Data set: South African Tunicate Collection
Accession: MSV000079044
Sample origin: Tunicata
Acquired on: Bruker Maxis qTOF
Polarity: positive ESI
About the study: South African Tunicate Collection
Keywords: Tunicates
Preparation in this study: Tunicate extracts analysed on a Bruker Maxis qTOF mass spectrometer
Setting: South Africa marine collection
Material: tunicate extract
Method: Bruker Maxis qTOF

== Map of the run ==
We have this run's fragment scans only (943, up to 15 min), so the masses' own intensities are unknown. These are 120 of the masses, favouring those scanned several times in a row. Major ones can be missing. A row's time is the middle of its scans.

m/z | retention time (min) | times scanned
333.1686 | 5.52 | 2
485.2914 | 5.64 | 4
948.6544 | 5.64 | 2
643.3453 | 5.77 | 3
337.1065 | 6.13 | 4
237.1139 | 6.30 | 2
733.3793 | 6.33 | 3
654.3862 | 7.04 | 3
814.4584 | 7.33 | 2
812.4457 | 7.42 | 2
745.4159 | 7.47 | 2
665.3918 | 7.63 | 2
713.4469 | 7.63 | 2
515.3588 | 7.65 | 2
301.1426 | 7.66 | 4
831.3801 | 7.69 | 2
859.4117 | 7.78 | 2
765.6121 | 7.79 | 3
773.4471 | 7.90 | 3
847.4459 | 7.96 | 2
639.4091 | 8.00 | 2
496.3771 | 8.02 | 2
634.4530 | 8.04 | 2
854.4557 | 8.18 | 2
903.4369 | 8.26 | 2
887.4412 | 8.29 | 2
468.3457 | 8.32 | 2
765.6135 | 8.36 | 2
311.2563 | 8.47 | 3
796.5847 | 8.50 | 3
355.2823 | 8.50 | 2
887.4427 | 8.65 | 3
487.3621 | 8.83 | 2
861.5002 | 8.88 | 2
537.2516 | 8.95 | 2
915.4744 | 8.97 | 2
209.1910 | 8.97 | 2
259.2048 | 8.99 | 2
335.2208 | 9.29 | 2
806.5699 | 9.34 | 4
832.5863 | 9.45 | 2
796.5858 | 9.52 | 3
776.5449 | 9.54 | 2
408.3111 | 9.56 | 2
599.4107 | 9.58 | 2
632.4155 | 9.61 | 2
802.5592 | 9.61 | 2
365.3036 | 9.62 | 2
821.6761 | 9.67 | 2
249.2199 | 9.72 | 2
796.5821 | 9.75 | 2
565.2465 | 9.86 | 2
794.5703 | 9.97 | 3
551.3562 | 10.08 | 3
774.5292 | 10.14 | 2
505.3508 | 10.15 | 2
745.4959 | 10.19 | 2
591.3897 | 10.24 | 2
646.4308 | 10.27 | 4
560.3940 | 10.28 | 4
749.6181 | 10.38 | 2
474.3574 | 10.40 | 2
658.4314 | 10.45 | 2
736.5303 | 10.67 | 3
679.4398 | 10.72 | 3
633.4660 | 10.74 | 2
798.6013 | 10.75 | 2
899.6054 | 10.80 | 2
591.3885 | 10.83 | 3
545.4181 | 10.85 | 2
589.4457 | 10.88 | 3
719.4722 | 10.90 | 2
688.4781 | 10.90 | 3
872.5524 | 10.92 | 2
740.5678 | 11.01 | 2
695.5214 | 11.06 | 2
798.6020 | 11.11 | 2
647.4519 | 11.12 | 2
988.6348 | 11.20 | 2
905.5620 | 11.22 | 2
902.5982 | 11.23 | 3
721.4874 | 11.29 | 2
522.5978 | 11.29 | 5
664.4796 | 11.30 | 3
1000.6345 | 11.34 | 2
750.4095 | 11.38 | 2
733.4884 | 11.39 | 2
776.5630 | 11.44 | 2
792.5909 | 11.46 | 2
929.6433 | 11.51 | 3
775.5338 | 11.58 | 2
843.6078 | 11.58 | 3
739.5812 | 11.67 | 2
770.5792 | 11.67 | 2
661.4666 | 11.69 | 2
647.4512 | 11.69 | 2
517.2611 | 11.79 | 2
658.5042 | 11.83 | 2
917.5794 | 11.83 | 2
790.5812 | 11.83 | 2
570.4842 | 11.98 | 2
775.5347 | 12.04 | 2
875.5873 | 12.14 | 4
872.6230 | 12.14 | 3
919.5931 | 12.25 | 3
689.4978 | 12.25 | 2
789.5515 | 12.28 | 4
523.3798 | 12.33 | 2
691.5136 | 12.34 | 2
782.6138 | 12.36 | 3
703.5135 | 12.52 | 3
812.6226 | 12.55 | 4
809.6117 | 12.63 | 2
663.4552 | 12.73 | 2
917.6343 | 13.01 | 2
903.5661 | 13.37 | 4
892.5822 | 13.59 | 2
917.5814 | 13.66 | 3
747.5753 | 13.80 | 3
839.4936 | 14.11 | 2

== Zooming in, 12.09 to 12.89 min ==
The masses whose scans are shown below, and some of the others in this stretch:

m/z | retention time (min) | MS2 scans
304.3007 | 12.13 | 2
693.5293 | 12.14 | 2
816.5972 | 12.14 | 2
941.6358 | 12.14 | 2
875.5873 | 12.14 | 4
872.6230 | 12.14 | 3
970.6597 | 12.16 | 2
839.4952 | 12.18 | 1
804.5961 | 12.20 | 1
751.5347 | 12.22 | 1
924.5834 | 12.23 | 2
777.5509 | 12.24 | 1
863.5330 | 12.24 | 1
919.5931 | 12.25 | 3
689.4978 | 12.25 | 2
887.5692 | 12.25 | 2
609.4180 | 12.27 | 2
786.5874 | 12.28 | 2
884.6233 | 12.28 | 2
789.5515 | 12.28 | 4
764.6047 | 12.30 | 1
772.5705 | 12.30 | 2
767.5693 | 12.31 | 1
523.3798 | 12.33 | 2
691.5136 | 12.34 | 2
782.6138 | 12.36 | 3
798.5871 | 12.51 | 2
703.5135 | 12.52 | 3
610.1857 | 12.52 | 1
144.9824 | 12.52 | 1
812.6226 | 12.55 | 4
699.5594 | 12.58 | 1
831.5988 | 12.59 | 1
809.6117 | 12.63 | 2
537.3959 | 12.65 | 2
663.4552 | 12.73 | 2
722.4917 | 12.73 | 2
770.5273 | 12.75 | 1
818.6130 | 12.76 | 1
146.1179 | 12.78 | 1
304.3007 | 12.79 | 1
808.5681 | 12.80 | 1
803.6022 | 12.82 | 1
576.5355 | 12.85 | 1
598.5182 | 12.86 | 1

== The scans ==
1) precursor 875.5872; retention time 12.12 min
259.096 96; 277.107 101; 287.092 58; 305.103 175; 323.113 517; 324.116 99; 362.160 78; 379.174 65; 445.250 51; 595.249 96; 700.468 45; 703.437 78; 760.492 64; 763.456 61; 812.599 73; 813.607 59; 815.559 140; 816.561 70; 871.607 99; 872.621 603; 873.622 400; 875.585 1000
Best ion formula, uncertain: C48H84NaO12+. (p = 0.57).
Fragment ions:
287.092: C16H15O5+
305.103: C16H17O6+
703.437: C38H64NaO10+
763.456: C40H68NaO12+
815.559: C46H80NaO10+ (C2H4O2 lost)
875.585: C48H84NaO12+ (precursor)

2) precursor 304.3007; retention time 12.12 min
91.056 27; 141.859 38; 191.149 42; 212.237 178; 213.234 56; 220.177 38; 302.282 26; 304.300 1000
[M]+ of C21H38N; a weak lead is Benzododecinium, CCCCCCCCCCCC[N+](C)(C)Cc1ccccc1 or something close to it.

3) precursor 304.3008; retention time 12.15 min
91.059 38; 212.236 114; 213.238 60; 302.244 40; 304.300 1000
The ion is C21H38N+.

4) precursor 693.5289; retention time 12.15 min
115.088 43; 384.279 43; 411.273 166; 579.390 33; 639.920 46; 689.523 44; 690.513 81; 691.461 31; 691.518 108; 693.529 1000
Ranked ion formulas (unconfirmed): C41H73O8+, score 0.32. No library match.

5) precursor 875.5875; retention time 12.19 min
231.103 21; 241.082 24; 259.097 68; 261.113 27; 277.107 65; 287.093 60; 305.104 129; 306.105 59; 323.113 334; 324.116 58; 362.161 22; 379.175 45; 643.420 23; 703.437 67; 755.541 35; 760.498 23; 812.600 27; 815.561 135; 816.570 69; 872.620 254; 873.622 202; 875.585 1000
Best ion formula, uncertain: C48H84NaO12+. (p = 0.57).
Fragment ions:
231.103: C14H15O3+
241.082: C13H14NaO3+
259.097: C15H15O4+
261.113: C15H17O4+
287.093: C16H15O5+
305.104: C16H17O6+
643.420: C36H60NaO8+
703.437: C38H64NaO10+
815.561: C46H80NaO10+ (C2H4O2 lost)
875.585: C48H84NaO12+ (precursor)

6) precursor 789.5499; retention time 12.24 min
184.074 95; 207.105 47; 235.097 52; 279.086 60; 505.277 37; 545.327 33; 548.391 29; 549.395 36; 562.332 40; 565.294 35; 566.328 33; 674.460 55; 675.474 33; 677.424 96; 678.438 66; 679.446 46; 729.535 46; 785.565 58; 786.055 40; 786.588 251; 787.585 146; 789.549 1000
Losses from the precursor: C2H4O2 to 729.535. No formula scored well. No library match.

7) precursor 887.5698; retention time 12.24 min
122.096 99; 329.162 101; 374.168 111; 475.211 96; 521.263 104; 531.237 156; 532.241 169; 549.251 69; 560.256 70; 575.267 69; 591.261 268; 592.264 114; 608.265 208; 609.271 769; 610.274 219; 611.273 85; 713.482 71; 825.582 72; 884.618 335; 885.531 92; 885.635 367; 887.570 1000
Best ion formula, uncertain: C55H75N4O6+. The call may need more than this one scan. (p = 0.69).
Fragment ions:
122.096: C8H12N+
329.162: C17H21N4O3+
374.168: C26H20N3+
521.263: C30H37N2O6+
532.241: C30H34N3O6+
549.251: C33H33N4O4+
560.256: C35H34N3O4+
575.267: C35H35N4O4+
591.261: C35H35N4O5+
609.271: C35H37N4O6+
887.570: C55H75N4O6+ (precursor)

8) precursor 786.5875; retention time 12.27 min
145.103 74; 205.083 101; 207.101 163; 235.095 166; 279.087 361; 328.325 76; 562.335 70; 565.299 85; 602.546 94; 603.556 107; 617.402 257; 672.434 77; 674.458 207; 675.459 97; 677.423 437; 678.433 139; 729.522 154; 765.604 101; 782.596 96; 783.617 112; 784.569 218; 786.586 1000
No formula scored well. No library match.

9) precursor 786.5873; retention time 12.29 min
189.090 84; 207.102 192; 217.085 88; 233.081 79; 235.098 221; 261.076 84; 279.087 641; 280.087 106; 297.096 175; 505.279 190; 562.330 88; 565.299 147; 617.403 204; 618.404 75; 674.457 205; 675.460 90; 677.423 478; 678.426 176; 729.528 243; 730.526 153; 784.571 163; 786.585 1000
Losses from the precursor: C4H8 to 730.526. No formula scored well. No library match.

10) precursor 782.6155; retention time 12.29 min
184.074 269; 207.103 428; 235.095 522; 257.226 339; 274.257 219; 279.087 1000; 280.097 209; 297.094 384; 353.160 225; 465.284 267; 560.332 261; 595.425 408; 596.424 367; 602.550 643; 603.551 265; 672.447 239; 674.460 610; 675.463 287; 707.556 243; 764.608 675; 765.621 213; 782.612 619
Tentatively the lipid HexCer 39:3;O3 (C45H83NO9, [M+H]+). (p = 0.64).
Fragment ions:
207.103: C12H15O3+
235.095: C13H15O4+
257.226: C19H29+
279.087: C14H15O6+
280.097: C17H14NO3+
353.160: C18H25O7+
595.425: C34H59O8+
602.550: C39H72NO3+
764.608: C45H82NO8+ (H2O lost)
782.612: C45H84NO9+ (precursor)

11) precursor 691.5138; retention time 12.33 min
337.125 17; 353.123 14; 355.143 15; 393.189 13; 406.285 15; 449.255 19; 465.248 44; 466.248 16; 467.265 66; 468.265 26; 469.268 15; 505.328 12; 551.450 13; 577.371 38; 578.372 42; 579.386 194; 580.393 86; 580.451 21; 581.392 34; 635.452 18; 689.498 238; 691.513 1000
Ranked ion formulas (unconfirmed): C41H71O8+, score 0.47. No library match.

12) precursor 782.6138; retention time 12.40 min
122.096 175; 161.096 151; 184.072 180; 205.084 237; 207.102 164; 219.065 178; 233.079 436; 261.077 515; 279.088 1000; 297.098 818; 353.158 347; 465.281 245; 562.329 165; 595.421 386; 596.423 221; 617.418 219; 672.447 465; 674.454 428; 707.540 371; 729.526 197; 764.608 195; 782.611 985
Losses from the precursor: H2O to 764.608. Low-mass fragments fit 122.096 C8H12N+. No formula scored well. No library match.

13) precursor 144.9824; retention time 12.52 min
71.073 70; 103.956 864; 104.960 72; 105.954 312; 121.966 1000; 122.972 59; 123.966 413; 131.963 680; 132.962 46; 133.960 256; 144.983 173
Reads as inorganic or metal-containing ion. (p = 0.80)

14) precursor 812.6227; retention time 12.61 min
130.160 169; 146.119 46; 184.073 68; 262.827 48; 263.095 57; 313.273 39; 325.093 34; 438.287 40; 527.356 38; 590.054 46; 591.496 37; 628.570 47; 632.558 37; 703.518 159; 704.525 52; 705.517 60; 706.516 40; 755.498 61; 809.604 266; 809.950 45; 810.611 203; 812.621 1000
Losses from the precursor: C6H12O6 to 632.558. Low-mass fragments fit 130.160 C8H20N+. No formula scored well. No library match.

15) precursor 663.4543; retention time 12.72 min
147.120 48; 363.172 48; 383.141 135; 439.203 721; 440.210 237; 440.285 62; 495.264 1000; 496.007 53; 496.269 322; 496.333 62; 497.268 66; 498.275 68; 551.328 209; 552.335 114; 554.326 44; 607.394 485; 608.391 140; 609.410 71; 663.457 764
[M+H]+, C42H63O4P, CC(C)(C)c1ccc(OP(=O)(Oc2ccc(C(C)(C)C)cc2C(C)(C)C)Oc2ccc(C(C)(C)C)cc2C(C)(C)C)c(C(C)(C)C)c1, Tris(2,4-di-tert-butylphenyl)phosphate [level 2] Isomers are not excluded.
Fragment ions:
383.141: C22H24O4P+
439.203: C26H32O4P+
495.264: C30H40O4P+
551.328: C34H48O4P+
607.394: C38H56O4P+ (C4H8 lost)
663.457: C42H64O4P+ (precursor)

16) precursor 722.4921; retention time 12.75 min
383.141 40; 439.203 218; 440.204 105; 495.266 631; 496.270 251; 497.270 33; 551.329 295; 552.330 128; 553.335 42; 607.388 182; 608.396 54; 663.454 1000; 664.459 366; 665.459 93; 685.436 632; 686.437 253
Best ion formula, uncertain: C44H69NO5P+. (p = 0.58).
Fragment ions:
439.203: C26H32O4P+
495.266: C30H40O4P+
551.329: C34H48O4P+
607.388: C38H56O4P+
663.454: C42H64O4P+ (C2H5NO lost)

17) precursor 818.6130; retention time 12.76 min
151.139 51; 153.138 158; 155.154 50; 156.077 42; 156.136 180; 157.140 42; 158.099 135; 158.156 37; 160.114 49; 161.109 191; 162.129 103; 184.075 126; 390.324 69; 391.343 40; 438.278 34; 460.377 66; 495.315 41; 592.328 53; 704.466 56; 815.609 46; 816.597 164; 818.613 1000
Low-mass fragments fit 162.129 C11H16N+, 160.114 C11H14N+, 155.154 C9H19N2+. No formula scored well. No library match.

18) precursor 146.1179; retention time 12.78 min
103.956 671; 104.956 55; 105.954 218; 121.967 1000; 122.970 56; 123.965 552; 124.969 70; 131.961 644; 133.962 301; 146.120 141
Best ion formula, uncertain: C7H16NO2+. Much of the strong signal is not assigned to this ion.

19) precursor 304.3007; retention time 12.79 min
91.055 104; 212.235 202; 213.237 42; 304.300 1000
The ion is C21H38N+. This scan alone may not settle the call.

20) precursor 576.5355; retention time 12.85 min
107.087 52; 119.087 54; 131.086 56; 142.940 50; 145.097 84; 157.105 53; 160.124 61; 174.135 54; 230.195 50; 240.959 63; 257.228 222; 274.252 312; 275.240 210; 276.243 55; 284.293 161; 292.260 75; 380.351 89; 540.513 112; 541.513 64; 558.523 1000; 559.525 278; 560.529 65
C37H70NO3+; most likely C37H69NO3 as [M+H]+. No structure assigned. (p = 0.80).
Fragment ions:
107.087: C8H11+
119.087: C9H11+
131.086: C10H11+
257.228: C19H29+
274.252: C19H32N+
275.240: C19H31O+
284.293: C18H38NO+
380.351: C24H46NO2+
540.513: C37H66NO+ (2 H2O lost)
558.523: C37H68NO2+ (H2O lost)

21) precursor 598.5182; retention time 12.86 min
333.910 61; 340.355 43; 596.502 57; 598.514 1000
Elutes with scan 20, and the two masses fit one molecule, C37H69NO3, as [M+H]+ there and [M+Na]+ here. The ion is then C37H69NNaO3+.

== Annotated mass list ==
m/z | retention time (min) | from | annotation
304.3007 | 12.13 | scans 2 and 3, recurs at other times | tentatively Benzododecinium or an isomer, C21H38N [M]+, usually a lab contaminant (perhaps background, or a peak's tail)
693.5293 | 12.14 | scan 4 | no label
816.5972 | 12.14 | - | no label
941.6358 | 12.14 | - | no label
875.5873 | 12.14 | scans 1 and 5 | tentatively C48H84NaO12+
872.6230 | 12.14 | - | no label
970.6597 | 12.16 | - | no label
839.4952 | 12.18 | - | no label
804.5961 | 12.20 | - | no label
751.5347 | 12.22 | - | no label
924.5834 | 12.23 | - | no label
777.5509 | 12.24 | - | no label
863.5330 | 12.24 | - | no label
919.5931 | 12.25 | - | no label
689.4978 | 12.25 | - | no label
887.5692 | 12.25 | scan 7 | tentatively C55H75N4O6+
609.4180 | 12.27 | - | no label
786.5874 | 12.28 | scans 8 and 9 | no label
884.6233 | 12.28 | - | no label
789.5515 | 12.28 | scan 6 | no label
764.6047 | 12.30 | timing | probably [M+H-H2O]+ of the molecule that gives 782.6138 (tentatively HexCer 39:3;O3)
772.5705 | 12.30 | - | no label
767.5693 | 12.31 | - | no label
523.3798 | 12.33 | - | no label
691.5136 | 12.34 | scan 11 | no label
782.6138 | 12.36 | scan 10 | tentatively HexCer 39:3;O3, C45H83NO9 [M+H]+
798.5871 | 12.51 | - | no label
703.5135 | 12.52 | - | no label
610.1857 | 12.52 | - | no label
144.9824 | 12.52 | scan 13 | probably an inorganic or metal-containing ion
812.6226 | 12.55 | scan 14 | no label
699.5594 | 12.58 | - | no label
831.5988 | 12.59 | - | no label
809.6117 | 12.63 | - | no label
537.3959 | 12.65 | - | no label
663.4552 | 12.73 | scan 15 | putatively Tris(2,4-di-tert-butylphenyl)phosphate, C42H63O4P [M+H]+, usually a lab contaminant
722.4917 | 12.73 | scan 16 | tentatively C44H69NO5P+
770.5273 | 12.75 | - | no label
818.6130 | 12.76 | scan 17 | no label
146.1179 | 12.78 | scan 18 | tentatively C7H16NO2+ (the spectrum may be mixed)
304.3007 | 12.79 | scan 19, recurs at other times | probably C21H38N+ (perhaps background, or a peak's tail)
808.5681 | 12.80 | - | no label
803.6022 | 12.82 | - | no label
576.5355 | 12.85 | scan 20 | probably C37H69NO3 [M+H]+
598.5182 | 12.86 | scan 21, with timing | probably [M+Na]+ of the molecule that gives 576.5355 (C37H69NO3)

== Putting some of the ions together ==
- At 12.36 min, 2 masses probably come from one molecule, tentatively HexCer 39:3;O3 (C45H83NO9): 782.6138 [M+H]+ and 764.6047 [M+H-H2O]+.
- At 12.85 min, 2 masses probably come from one molecule, C37H69NO3: 576.5355 [M+H]+ and 598.5182 [M+Na]+.